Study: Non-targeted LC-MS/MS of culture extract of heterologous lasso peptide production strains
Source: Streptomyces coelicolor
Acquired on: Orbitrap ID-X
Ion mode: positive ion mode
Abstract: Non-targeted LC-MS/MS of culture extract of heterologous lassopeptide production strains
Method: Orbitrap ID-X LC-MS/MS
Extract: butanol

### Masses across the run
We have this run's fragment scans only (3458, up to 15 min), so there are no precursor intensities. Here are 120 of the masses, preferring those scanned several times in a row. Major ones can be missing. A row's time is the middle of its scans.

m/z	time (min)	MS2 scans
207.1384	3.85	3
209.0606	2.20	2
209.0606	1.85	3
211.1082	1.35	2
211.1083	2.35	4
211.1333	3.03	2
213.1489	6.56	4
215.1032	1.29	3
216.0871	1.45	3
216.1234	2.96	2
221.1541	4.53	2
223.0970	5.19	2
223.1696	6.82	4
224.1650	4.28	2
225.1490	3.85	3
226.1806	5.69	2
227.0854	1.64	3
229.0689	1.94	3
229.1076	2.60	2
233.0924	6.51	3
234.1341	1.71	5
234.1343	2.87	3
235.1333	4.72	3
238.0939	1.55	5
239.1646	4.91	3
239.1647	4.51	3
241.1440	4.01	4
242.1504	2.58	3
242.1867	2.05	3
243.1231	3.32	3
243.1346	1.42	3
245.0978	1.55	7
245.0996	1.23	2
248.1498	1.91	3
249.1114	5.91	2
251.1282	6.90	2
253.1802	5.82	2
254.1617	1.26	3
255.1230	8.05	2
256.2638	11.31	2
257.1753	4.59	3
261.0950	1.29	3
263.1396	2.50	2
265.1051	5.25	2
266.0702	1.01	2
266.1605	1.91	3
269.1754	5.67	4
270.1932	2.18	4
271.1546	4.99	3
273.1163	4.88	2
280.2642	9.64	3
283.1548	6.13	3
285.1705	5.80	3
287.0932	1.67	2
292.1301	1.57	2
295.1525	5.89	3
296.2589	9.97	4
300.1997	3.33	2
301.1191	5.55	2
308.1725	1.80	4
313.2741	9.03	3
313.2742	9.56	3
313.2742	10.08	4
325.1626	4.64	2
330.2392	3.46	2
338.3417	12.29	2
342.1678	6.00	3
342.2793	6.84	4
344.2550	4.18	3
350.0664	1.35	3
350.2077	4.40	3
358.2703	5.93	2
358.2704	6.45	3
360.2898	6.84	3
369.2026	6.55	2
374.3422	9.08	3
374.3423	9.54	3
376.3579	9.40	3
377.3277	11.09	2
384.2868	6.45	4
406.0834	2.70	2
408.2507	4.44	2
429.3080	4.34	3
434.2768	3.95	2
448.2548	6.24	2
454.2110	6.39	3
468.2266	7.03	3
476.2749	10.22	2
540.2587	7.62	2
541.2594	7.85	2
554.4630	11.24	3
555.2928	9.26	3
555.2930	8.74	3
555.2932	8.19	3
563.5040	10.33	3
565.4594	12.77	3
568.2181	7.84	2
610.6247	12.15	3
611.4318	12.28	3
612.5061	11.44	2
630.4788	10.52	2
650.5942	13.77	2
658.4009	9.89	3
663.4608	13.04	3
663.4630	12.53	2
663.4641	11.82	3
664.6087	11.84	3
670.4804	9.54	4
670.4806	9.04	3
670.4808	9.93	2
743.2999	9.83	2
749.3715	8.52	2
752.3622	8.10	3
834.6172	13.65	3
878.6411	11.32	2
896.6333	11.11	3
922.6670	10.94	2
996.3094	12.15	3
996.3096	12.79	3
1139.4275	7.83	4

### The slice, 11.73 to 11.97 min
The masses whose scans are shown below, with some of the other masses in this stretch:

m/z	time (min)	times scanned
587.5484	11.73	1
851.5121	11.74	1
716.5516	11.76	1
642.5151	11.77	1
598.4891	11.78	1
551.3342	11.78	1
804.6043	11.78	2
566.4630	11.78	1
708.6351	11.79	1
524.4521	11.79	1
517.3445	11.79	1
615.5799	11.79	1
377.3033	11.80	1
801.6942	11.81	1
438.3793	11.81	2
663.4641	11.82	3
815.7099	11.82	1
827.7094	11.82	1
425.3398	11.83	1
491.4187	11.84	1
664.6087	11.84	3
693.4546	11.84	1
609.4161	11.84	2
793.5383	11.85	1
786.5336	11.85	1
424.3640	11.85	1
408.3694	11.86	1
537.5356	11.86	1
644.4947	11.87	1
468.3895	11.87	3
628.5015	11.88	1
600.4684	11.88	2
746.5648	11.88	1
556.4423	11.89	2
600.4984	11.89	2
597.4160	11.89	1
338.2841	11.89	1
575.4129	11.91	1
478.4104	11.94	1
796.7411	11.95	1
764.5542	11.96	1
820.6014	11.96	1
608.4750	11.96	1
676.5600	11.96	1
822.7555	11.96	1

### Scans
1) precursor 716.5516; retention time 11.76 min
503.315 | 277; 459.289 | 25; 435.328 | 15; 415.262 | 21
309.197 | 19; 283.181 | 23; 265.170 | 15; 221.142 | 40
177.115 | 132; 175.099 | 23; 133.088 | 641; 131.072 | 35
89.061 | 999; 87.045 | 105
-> Ion formula probably C36H78NO12+. This scan alone may not settle the call.

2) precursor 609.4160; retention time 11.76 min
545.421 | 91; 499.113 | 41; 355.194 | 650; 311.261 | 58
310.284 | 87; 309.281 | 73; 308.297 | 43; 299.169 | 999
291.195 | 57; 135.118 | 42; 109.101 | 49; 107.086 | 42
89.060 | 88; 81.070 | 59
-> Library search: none. No confident formula. By mass alone: 89.060 C4H9O2+, 81.070 C6H9+.

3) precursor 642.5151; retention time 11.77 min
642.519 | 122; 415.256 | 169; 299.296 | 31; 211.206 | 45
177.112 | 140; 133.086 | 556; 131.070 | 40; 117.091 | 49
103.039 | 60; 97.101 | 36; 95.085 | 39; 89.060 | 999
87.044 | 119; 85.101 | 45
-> Ion C33H72NO10+, likely [M+NH4]+ of C33H68O10; structure open. Estimated probability 0.86.
Structure candidates for C33H68O10 [M+NH4]+, most likely first:
CCCCCCCCCCCCCCCOCCOCCOCCOCCOCCOCCOCCOCCOCCO 0.46
CCCCCCCCCCCCCC(C)OCCOCCOCCOCCOCCOCCOCCOCCOCCO (in silico) 0.03
something else 0.51
Fragment ions:
m/z 85.101 C6H13+
m/z 87.044 C4H7O2+
m/z 89.060 C4H9O2+
m/z 103.039 C4H7O3+
m/z 117.091 C6H13O2+
m/z 133.086 C6H13O3+
m/z 177.112 C8H17O4+
m/z 211.206 C14H27O+
m/z 642.519 precursor

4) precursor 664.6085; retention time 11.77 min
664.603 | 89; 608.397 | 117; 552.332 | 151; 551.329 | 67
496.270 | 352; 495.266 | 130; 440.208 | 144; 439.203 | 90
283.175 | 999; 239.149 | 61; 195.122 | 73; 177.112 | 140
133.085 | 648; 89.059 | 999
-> Ion formula probably C38H82NO7+. Estimated probability 0.63.
Structure candidates for C38H78O7 [M+NH4]+, most likely first:
CCCCCCCCCCCCCOCCOCCOCCOCCOCCOCCOCCCCCCCCCCCCC 0.13
CCCCCCCCCCCCCCCCCCCCCCCCCCOCCOCCOCCOCCOCCOCCO (in silico) 0.06
something else 0.81
Fragment ions:
m/z 195.122 C8H19O5+
m/z 239.149 C10H23O6+
m/z 283.175 C12H27O7+
m/z 664.603 precursor

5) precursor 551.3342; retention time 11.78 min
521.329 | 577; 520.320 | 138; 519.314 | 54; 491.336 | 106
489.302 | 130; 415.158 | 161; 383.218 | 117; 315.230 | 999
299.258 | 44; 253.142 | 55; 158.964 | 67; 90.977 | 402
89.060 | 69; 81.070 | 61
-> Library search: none. No confident formula. By mass alone: 89.060 C4H9O2+, 81.070 C6H9+.

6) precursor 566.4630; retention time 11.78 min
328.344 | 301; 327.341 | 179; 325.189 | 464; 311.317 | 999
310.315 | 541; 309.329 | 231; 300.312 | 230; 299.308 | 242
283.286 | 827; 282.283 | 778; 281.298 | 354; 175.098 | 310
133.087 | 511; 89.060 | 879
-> Ion formula probably C30H64NO8+.

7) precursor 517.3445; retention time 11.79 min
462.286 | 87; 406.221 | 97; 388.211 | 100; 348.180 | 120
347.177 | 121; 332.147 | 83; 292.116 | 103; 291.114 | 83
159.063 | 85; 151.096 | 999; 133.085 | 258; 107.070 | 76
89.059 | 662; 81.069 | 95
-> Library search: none. No confident formula. By mass alone: 107.070 C4H11O3+, 89.059 C4H9O2+, 81.069 C6H9+.

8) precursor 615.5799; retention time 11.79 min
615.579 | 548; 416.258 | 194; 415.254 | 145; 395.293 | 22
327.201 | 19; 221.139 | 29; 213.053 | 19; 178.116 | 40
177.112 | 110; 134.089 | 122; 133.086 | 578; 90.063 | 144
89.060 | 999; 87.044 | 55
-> Likely CCCCCCCCCCCCCCCCCC(=O)NCCNC(=O)CCCCCCCCCCCCCCCCC or a close isomer (C38H76N2O2, [M+Na]+). Estimated probability 0.71. Class: Fatty Acyls. This ion alone may not settle the call.
Fragment ions:
m/z 87.044 C4H7O2+
m/z 615.579 precursor

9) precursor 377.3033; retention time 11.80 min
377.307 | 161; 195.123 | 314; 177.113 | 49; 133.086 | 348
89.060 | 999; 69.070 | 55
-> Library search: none. No confident formula. By mass alone: 133.086 C6H13O3+, 89.060 C4H9O2+, 69.070 C5H9+.

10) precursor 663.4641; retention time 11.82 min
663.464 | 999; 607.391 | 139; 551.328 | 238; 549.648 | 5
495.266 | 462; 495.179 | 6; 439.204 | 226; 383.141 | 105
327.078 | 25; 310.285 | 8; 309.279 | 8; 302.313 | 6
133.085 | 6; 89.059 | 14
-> Ion formula probably C33H68NaO11+. This ion alone may not settle the call. Some main peaks are unassigned, so the spectrum may be mixed.

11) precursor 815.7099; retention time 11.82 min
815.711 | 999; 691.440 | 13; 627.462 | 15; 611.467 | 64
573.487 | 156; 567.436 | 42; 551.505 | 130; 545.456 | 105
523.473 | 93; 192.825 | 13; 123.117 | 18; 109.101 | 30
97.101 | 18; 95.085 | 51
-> Ion C50H96NaO6+, likely [M+Na]+ of C50H96O6; structure open. Estimated probability 0.91. Class: Glycerolipids. This scan alone may not settle the call.
Fragment ions:
m/z 95.085 C7H11+
m/z 97.101 C7H13+
m/z 109.101 C8H13+
m/z 123.117 C9H15+
m/z 523.473 C33H63O4+
m/z 545.456 C33H62NaO4+
m/z 551.505 C35H67O4+
m/z 573.487 C35H66NaO4+
m/z 815.711 precursor

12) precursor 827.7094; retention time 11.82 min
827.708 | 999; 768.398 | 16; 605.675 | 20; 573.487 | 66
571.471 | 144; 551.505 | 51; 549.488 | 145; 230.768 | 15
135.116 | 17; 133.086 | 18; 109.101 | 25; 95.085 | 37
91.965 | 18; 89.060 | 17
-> Ion formula probably C51H96NaO6+.
Fragment ions:
m/z 95.085 C7H11+
m/z 109.101 C8H13+
m/z 135.116 C10H15+
m/z 549.488 C35H65O4+
m/z 551.505 C35H67O4+
m/z 571.471 C35H64NaO4+
m/z 827.708 precursor

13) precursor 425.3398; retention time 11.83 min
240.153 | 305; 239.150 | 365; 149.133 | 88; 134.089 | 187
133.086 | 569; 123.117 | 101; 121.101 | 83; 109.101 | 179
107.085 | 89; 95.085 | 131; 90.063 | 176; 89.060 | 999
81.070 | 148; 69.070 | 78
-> Ion formula probably C27H46NaO2+. This ion alone may not settle the call.

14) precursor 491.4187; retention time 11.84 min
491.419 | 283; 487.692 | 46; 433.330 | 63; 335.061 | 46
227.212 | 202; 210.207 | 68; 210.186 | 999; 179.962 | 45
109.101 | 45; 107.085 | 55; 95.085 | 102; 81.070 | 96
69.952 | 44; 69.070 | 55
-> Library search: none. No confident formula. By mass alone: 107.085 C8H11+, 95.085 C7H11+, 81.070 C6H9+, 69.070 C5H9+.

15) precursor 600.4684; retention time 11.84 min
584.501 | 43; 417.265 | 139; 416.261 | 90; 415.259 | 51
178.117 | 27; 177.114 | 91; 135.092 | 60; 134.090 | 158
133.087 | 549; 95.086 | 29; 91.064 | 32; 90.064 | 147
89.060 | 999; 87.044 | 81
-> Likely Polidocanol, CCCCCCCCCCCCOCCOCCOCCOCCOCCOCCOCCOCCOCCO or a close isomer (C30H62O10, [M+NH4]+). Estimated probability 0.80. Class: Organooxygen compounds. This scan alone may not settle the call.
Fragment ions:
m/z 87.044 C4H7O2+
m/z 89.060 C4H9O2+
m/z 133.087 C6H13O3+

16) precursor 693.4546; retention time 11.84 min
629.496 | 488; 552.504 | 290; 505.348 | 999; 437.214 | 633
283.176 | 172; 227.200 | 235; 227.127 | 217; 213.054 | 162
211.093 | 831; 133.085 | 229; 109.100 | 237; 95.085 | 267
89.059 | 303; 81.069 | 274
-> Ion formula probably C37H66NaO10+.
Fragment ions:
m/z 81.069 C6H9+
m/z 95.085 C7H11+
m/z 109.100 C8H13+
m/z 211.093 C9H16NaO4+
m/z 213.054 C13H9O3+
m/z 227.127 C12H19O4+
m/z 227.200 C14H27O2+
m/z 437.214 C21H34NaO8+
m/z 505.348 C28H50NaO6+

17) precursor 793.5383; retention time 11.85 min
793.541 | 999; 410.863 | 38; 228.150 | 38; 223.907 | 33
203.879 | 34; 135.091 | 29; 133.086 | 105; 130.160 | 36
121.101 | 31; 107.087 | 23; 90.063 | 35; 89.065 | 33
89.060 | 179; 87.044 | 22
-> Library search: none. No confident formula. By mass alone: 135.091 C8H11N2+, 133.086 C6H13O3+, 130.160 C8H20N+, 121.101 C9H13+, 89.060 C4H9O2+, 87.044 C4H7O2+.

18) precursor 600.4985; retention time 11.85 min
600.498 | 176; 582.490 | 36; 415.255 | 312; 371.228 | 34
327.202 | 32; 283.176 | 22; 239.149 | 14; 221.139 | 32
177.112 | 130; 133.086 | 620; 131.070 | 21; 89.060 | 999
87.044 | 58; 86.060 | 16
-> Tentatively the lipid Cer 36:3;O3 (C36H67NO4, [M+Na]+). Estimated probability 0.54.
Fragment ions:
m/z 87.044 C4H7O2+
m/z 600.498 precursor

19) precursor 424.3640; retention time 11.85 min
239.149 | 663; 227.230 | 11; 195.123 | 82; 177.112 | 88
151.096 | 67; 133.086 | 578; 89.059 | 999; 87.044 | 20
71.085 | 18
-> Likely Laureth-5, CCCCCCCCCCCCOCCOCCOCCOCCOCCO or a close isomer (C22H46O6, [M+NH4]+). Estimated probability 0.78. Class: Organooxygen compounds.
Structure candidates for C22H46O6 [M+NH4]+, most likely first:
Laureth-5, CCCCCCCCCCCCOCCOCCOCCOCCOCCO 0.24
CCCCCCCCCCC(C)OCCOCCOCCOCCOCCO 0.17
CCCCCCCCCC(CC)OCCOCCOCCOCCOCCO 0.09
CCCCCCCC(CCCC)OCCOCCOCCOCCOCCO 0.04
something else 0.46
Fragment ions:
m/z 151.096 C6H15O4+
m/z 195.123 C8H19O5+
m/z 239.149 C10H23O6+

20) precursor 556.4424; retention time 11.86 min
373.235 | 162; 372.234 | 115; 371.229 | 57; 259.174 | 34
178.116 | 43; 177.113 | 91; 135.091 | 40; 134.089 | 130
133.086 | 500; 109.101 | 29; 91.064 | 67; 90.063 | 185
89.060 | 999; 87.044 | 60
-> Likely Octaethylene glycol monododecyl ether, CCCCCCCCCCCCOCCOCCOCCOCCOCCOCCOCCOCCO or a close isomer (C28H58O9, [M+NH4]+). Estimated probability 0.72. Class: Organooxygen compounds.
Fragment ions:
m/z 87.044 C4H7O2+
m/z 89.060 C4H9O2+
m/z 133.086 C6H13O3+
m/z 177.113 C8H17O4+

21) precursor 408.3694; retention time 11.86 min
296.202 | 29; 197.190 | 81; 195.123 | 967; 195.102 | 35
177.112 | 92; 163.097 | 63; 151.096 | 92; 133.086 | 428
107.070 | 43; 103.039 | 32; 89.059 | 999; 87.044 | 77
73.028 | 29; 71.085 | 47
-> Tentatively 2-[2-[2-(2-tetradecoxyethoxy)ethoxy]ethoxy]ethanol, CCCCCCCCCCCCCCOCCOCCOCCOCCO or a related isomer (C22H46O5, [M+NH4]+). Estimated probability 0.63. Class: Organooxygen compounds.
Fragment ions:
m/z 71.085 C5H11+
m/z 87.044 C4H7O2+
m/z 107.070 C4H11O3+
m/z 151.096 C6H15O4+
m/z 163.097 C7H15O4+
m/z 195.123 C8H19O5+
m/z 197.190 C13H25O+

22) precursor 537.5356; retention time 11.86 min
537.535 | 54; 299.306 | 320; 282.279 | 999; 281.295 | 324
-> Likely N-[2-(hexadecanoylamino)ethyl]hexadecanamide, CCCCCCCCCCCCCCCC(=O)NCCNC(=O)CCCCCCCCCCCCCCC or a close isomer (C34H68N2O2, [M+H]+). Estimated probability 0.73. Class: Fatty Acyls.
Fragment ions:
m/z 281.295 C18H37N2+
m/z 282.279 C18H36NO+
m/z 299.306 C18H39N2O+
m/z 537.535 precursor

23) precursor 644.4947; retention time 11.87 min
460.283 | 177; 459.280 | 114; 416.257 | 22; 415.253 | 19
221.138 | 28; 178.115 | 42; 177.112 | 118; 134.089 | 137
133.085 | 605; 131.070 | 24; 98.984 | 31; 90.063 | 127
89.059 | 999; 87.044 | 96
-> Ion C32H70NO11+, likely [M+NH4]+ of C32H66O11; structure open. Estimated probability 0.88. Class: Organooxygen compounds.
Structure candidates for C32H66O11 [M+NH4]+, most likely first:
CCCCCCCCCCCCOCCOCCOCCOCCOCCOCCOCCOCCOCCOCCO 0.37
CC(C)CC(C)CC(CC(C)C)OCCOCCOCCOCCOCCOCCOCCOCCOCCOCCO 0.06
CCCCCCCCCCC(C)OCCOCCOCCOCCOCCOCCOCCOCCOCCOCCO (in silico) 0.04
something else 0.53
Fragment ions:
m/z 87.044 C4H7O2+
m/z 89.059 C4H9O2+
m/z 133.085 C6H13O3+
m/z 177.112 C8H17O4+
m/z 459.280 C20H43O11+

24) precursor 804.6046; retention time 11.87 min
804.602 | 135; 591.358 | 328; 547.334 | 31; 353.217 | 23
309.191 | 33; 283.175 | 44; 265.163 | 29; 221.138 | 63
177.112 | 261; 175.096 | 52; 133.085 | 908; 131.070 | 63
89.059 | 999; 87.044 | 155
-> Ion formula probably C40H86NO14+. Estimated probability 0.50. Class: Organooxygen compounds.
Structure candidates for C40H82O14 [M+NH4]+, most likely first:
CCCCCCCCCCCCCCOCCOCCOCCOCCOCCOCCOCCOCCOCCOCCOCCOCCOCCO 0.42
something else 0.58
Fragment ions:
m/z 87.044 C4H7O2+
m/z 89.059 C4H9O2+
m/z 131.070 C6H11O3+
m/z 133.085 C6H13O3+
m/z 175.096 C8H15O4+
m/z 177.112 C8H17O4+
m/z 221.138 C10H21O5+
m/z 283.175 C12H27O7+
m/z 591.358 C26H55O14+
m/z 804.602 precursor

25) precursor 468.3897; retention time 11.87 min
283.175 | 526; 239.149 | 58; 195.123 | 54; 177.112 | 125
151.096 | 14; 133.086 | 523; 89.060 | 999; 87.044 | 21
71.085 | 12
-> Ion C24H54NO7+, likely [M+NH4]+ of C24H50O7; structure open. Estimated probability 0.84. Class: Organooxygen compounds.
Structure candidates for C24H50O7 [M+NH4]+, most likely first:
Hexaethylene glycol monododecyl ether, CCCCCCCCCCCCOCCOCCOCCOCCOCCOCCO 0.38
CCCCCCCCCCC(C)OCCOCCOCCOCCOCCOCCO (in silico) 0.05
something else 0.57
Fragment ions:
m/z 195.123 C8H19O5+
m/z 239.149 C10H23O6+
m/z 283.175 C12H27O7+

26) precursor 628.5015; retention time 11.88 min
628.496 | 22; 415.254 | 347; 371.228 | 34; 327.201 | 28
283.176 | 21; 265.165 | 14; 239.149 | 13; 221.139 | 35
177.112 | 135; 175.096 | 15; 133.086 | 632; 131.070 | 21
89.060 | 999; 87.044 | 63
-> Tentatively CCCCCCCCCCCCCCOCCOCCOCCOCCOCCOCCOCCOCCOCCO or a related isomer (C32H66O10, [M+NH4]+). Estimated probability 0.66. Class: Organooxygen compounds.
Fragment ions:
m/z 87.044 C4H7O2+
m/z 89.060 C4H9O2+
m/z 133.086 C6H13O3+
m/z 177.112 C8H17O4+
m/z 415.254 C18H39O10+
m/z 628.496 precursor

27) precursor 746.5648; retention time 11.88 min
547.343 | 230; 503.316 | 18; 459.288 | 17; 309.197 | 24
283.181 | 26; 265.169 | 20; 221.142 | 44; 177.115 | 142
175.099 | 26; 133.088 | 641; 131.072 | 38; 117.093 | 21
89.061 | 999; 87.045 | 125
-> Ion formula probably C37H80NO13+.

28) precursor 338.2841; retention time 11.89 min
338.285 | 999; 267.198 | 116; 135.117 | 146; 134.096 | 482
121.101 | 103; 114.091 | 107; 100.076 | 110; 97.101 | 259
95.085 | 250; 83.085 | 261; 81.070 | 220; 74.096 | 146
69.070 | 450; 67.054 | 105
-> Tentatively CC(C)(C)CC(C)(C)c1ccc(Nc2ccc(C(C)(C)C)cc2)cc1 (C24H35N, [M+H]+). This scan alone may not settle the call. Estimated probability 0.60.
Structure candidates for C24H35N [M+H]+, most likely first:
CC(C)(C)CC(C)(C)c1ccc(Nc2ccc(C(C)(C)C)cc2)cc1 0.60
something else 0.40
Fragment ions:
m/z 67.054 C5H7+
m/z 69.070 C5H9+
m/z 74.096 C4H12N+
m/z 81.070 C6H9+
m/z 83.085 C6H11+
m/z 95.085 C7H11+
m/z 97.101 C7H13+
m/z 121.101 C9H13+
m/z 134.096 C9H12N+
m/z 135.117 C10H15+
m/z 267.198 C19H25N+•
m/z 338.285 precursor

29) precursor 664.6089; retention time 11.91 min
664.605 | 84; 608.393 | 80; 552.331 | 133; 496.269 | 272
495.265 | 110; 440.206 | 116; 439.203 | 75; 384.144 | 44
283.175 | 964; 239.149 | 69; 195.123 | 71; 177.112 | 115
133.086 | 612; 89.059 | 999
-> Ion formula probably C38H82NO7+. Estimated probability 0.63.
Structure candidates for C38H78O7 [M+NH4]+, most likely first:
CCCCCCCCCCCCCOCCOCCOCCOCCOCCOCCOCCCCCCCCCCCCC 0.13
CCCCCCCCCCCCCCCCCCCCCCCCCCOCCOCCOCCOCCOCCOCCO (in silico) 0.06
something else 0.81
Fragment ions:
m/z 195.123 C8H19O5+
m/z 239.149 C10H23O6+
m/z 283.175 C12H27O7+
m/z 664.605 precursor

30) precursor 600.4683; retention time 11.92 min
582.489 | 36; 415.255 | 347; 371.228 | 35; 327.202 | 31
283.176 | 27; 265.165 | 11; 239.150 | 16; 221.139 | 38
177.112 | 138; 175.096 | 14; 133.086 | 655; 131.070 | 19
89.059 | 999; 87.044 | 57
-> Likely Polidocanol, CCCCCCCCCCCCOCCOCCOCCOCCOCCOCCOCCOCCOCCO or a close isomer (C30H62O10, [M+NH4]+). Estimated probability 0.86. Class: Organooxygen compounds.
Fragment ions:
m/z 87.044 C4H7O2+
m/z 89.059 C4H9O2+
m/z 133.086 C6H13O3+
m/z 177.112 C8H17O4+
m/z 415.255 C18H39O10+

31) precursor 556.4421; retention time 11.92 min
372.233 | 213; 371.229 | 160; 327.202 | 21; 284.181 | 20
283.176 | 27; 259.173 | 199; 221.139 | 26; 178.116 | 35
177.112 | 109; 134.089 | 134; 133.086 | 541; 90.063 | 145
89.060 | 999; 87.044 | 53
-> Likely Octaethylene glycol monododecyl ether, CCCCCCCCCCCCOCCOCCOCCOCCOCCOCCOCCOCCO or a close isomer (C28H58O9, [M+NH4]+). Estimated probability 0.73. Class: Organooxygen compounds.
Fragment ions:
m/z 87.044 C4H7O2+
m/z 89.060 C4H9O2+
m/z 133.086 C6H13O3+
m/z 177.112 C8H17O4+

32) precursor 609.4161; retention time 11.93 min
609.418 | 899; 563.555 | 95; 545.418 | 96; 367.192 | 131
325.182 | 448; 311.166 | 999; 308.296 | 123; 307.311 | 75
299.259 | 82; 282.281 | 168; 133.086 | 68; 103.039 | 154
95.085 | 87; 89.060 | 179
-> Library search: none. No confident formula. By mass alone: 133.086 C6H13O3+, 103.039 C4H7O3+, 95.085 C7H11+, 89.060 C4H9O2+.

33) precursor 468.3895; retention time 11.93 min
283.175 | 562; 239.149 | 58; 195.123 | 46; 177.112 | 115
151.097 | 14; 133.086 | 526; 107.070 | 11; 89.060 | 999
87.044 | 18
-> Ion C24H54NO7+, likely [M+NH4]+ of C24H50O7; structure open. Estimated probability 0.84. Class: Organooxygen compounds.
Structure candidates for C24H50O7 [M+NH4]+, most likely first:
Hexaethylene glycol monododecyl ether, CCCCCCCCCCCCOCCOCCOCCOCCOCCOCCO 0.38
CCCCCCCCCCC(C)OCCOCCOCCOCCOCCOCCO (in silico) 0.05
something else 0.57
Fragment ions:
m/z 195.123 C8H19O5+
m/z 239.149 C10H23O6+
m/z 283.175 C12H27O7+

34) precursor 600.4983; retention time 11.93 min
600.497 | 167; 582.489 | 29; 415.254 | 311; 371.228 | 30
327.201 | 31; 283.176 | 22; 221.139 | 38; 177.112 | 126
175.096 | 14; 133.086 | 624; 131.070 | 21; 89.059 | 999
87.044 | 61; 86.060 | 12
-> Tentatively the lipid Cer 36:3;O3 (C36H67NO4, [M+Na]+). Estimated probability 0.54.
Fragment ions:
m/z 87.044 C4H7O2+
m/z 600.497 precursor

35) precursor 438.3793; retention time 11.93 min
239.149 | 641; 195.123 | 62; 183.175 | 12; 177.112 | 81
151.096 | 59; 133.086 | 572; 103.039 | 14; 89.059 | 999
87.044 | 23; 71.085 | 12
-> Ion C23H52NO6+, likely [M+NH4]+ of C23H48O6; structure open. Estimated probability 0.89. Class: Organooxygen compounds.
Structure candidates for C23H48O6 [M+NH4]+, most likely first:
2-[2-[2-[2-(2-tridecoxyethoxy)ethoxy]ethoxy]ethoxy]ethanol, CCCCCCCCCCCCCOCCOCCOCCOCCOCCO 0.20
CCCCCCCCCCCC(C)OCCOCCOCCOCCOCCO (in silico) 0.11
something else 0.69
Fragment ions:
m/z 151.096 C6H15O4+
m/z 195.123 C8H19O5+
m/z 239.149 C10H23O6+

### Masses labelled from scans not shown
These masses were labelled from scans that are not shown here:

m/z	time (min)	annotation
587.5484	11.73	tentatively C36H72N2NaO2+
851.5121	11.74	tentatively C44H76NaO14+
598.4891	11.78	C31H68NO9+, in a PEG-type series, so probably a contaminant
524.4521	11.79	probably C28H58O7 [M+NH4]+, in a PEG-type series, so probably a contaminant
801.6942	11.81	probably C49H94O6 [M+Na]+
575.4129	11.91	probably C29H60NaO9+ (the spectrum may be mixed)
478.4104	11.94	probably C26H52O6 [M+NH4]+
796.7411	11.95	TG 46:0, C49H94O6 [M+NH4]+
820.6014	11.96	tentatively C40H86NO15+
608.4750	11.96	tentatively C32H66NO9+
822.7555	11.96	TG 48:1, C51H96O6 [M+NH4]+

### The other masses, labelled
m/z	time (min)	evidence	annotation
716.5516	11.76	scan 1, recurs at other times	tentatively C36H78NO12+ (perhaps background, or a peak's tail)
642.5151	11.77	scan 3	probably C33H68O10 [M+NH4]+
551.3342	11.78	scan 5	unassigned
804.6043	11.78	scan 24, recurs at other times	tentatively C40H86NO14+ (perhaps background, or a peak's tail)
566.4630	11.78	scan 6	tentatively C30H64NO8+
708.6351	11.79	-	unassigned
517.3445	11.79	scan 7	unassigned
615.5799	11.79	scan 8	likely CCCCCCCCCCCCCCCCCC(=O)NCCNC(=O)CCCCCCCCCCCCCCCCC or an isomer, C38H76N2O2 [M+Na]+, usually a lab contaminant
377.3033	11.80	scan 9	unassigned
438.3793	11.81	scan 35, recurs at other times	probably C23H48O6 [M+NH4]+ (perhaps background, or a peak's tail)
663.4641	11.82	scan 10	tentatively C33H68NaO11+ (the spectrum may be mixed)
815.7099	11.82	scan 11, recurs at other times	probably C50H96O6 [M+Na]+ (perhaps background, or a peak's tail)
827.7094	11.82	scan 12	tentatively C51H96NaO6+
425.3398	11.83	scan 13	tentatively C27H46NaO2+
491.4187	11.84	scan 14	unassigned
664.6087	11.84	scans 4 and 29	tentatively C38H82NO7+
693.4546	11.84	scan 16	tentatively C37H66NaO10+
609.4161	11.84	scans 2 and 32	unassigned
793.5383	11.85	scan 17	unassigned
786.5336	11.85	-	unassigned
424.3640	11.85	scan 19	likely Laureth-5 or an isomer, C22H46O6 [M+NH4]+, usually a lab contaminant
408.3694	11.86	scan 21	tentatively 2-[2-[2-(2-tetradecoxyethoxy)ethoxy]ethoxy]ethanol or an isomer, C22H46O5 [M+NH4]+, usually a lab contaminant
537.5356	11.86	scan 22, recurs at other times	likely N-[2-(hexadecanoylamino)ethyl]hexadecanamide or an isomer, C34H68N2O2 [M+H]+, usually a lab contaminant (perhaps background, or a peak's tail)
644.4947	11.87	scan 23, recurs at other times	probably C32H66O11 [M+NH4]+ (perhaps background, or a peak's tail)
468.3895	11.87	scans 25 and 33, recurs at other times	probably C24H50O7 [M+NH4]+ (perhaps background, or a peak's tail)
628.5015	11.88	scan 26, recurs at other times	tentatively CCCCCCCCCCCCCCOCCOCCOCCOCCOCCOCCOCCOCCOCCO or an isomer, C32H66O10 [M+NH4]+, usually a lab contaminant (perhaps background, or a peak's tail)
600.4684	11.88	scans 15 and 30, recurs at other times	likely Polidocanol or an isomer, C30H62O10 [M+NH4]+, usually a lab contaminant (perhaps background, or a peak's tail)
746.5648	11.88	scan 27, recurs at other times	tentatively C37H80NO13+ (perhaps background, or a peak's tail)
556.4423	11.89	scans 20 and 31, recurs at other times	likely Octaethylene glycol monododecyl ether or an isomer, C28H58O9 [M+NH4]+, usually a lab contaminant (perhaps background, or a peak's tail)
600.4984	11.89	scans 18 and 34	tentatively Cer 36:3;O3, C36H67NO4 [M+Na]+
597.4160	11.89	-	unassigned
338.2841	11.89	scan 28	tentatively CC(C)(C)CC(C)(C)c1ccc(Nc2ccc(C(C)(C)C)cc2)cc1, C24H35N [M+H]+, usually a lab contaminant
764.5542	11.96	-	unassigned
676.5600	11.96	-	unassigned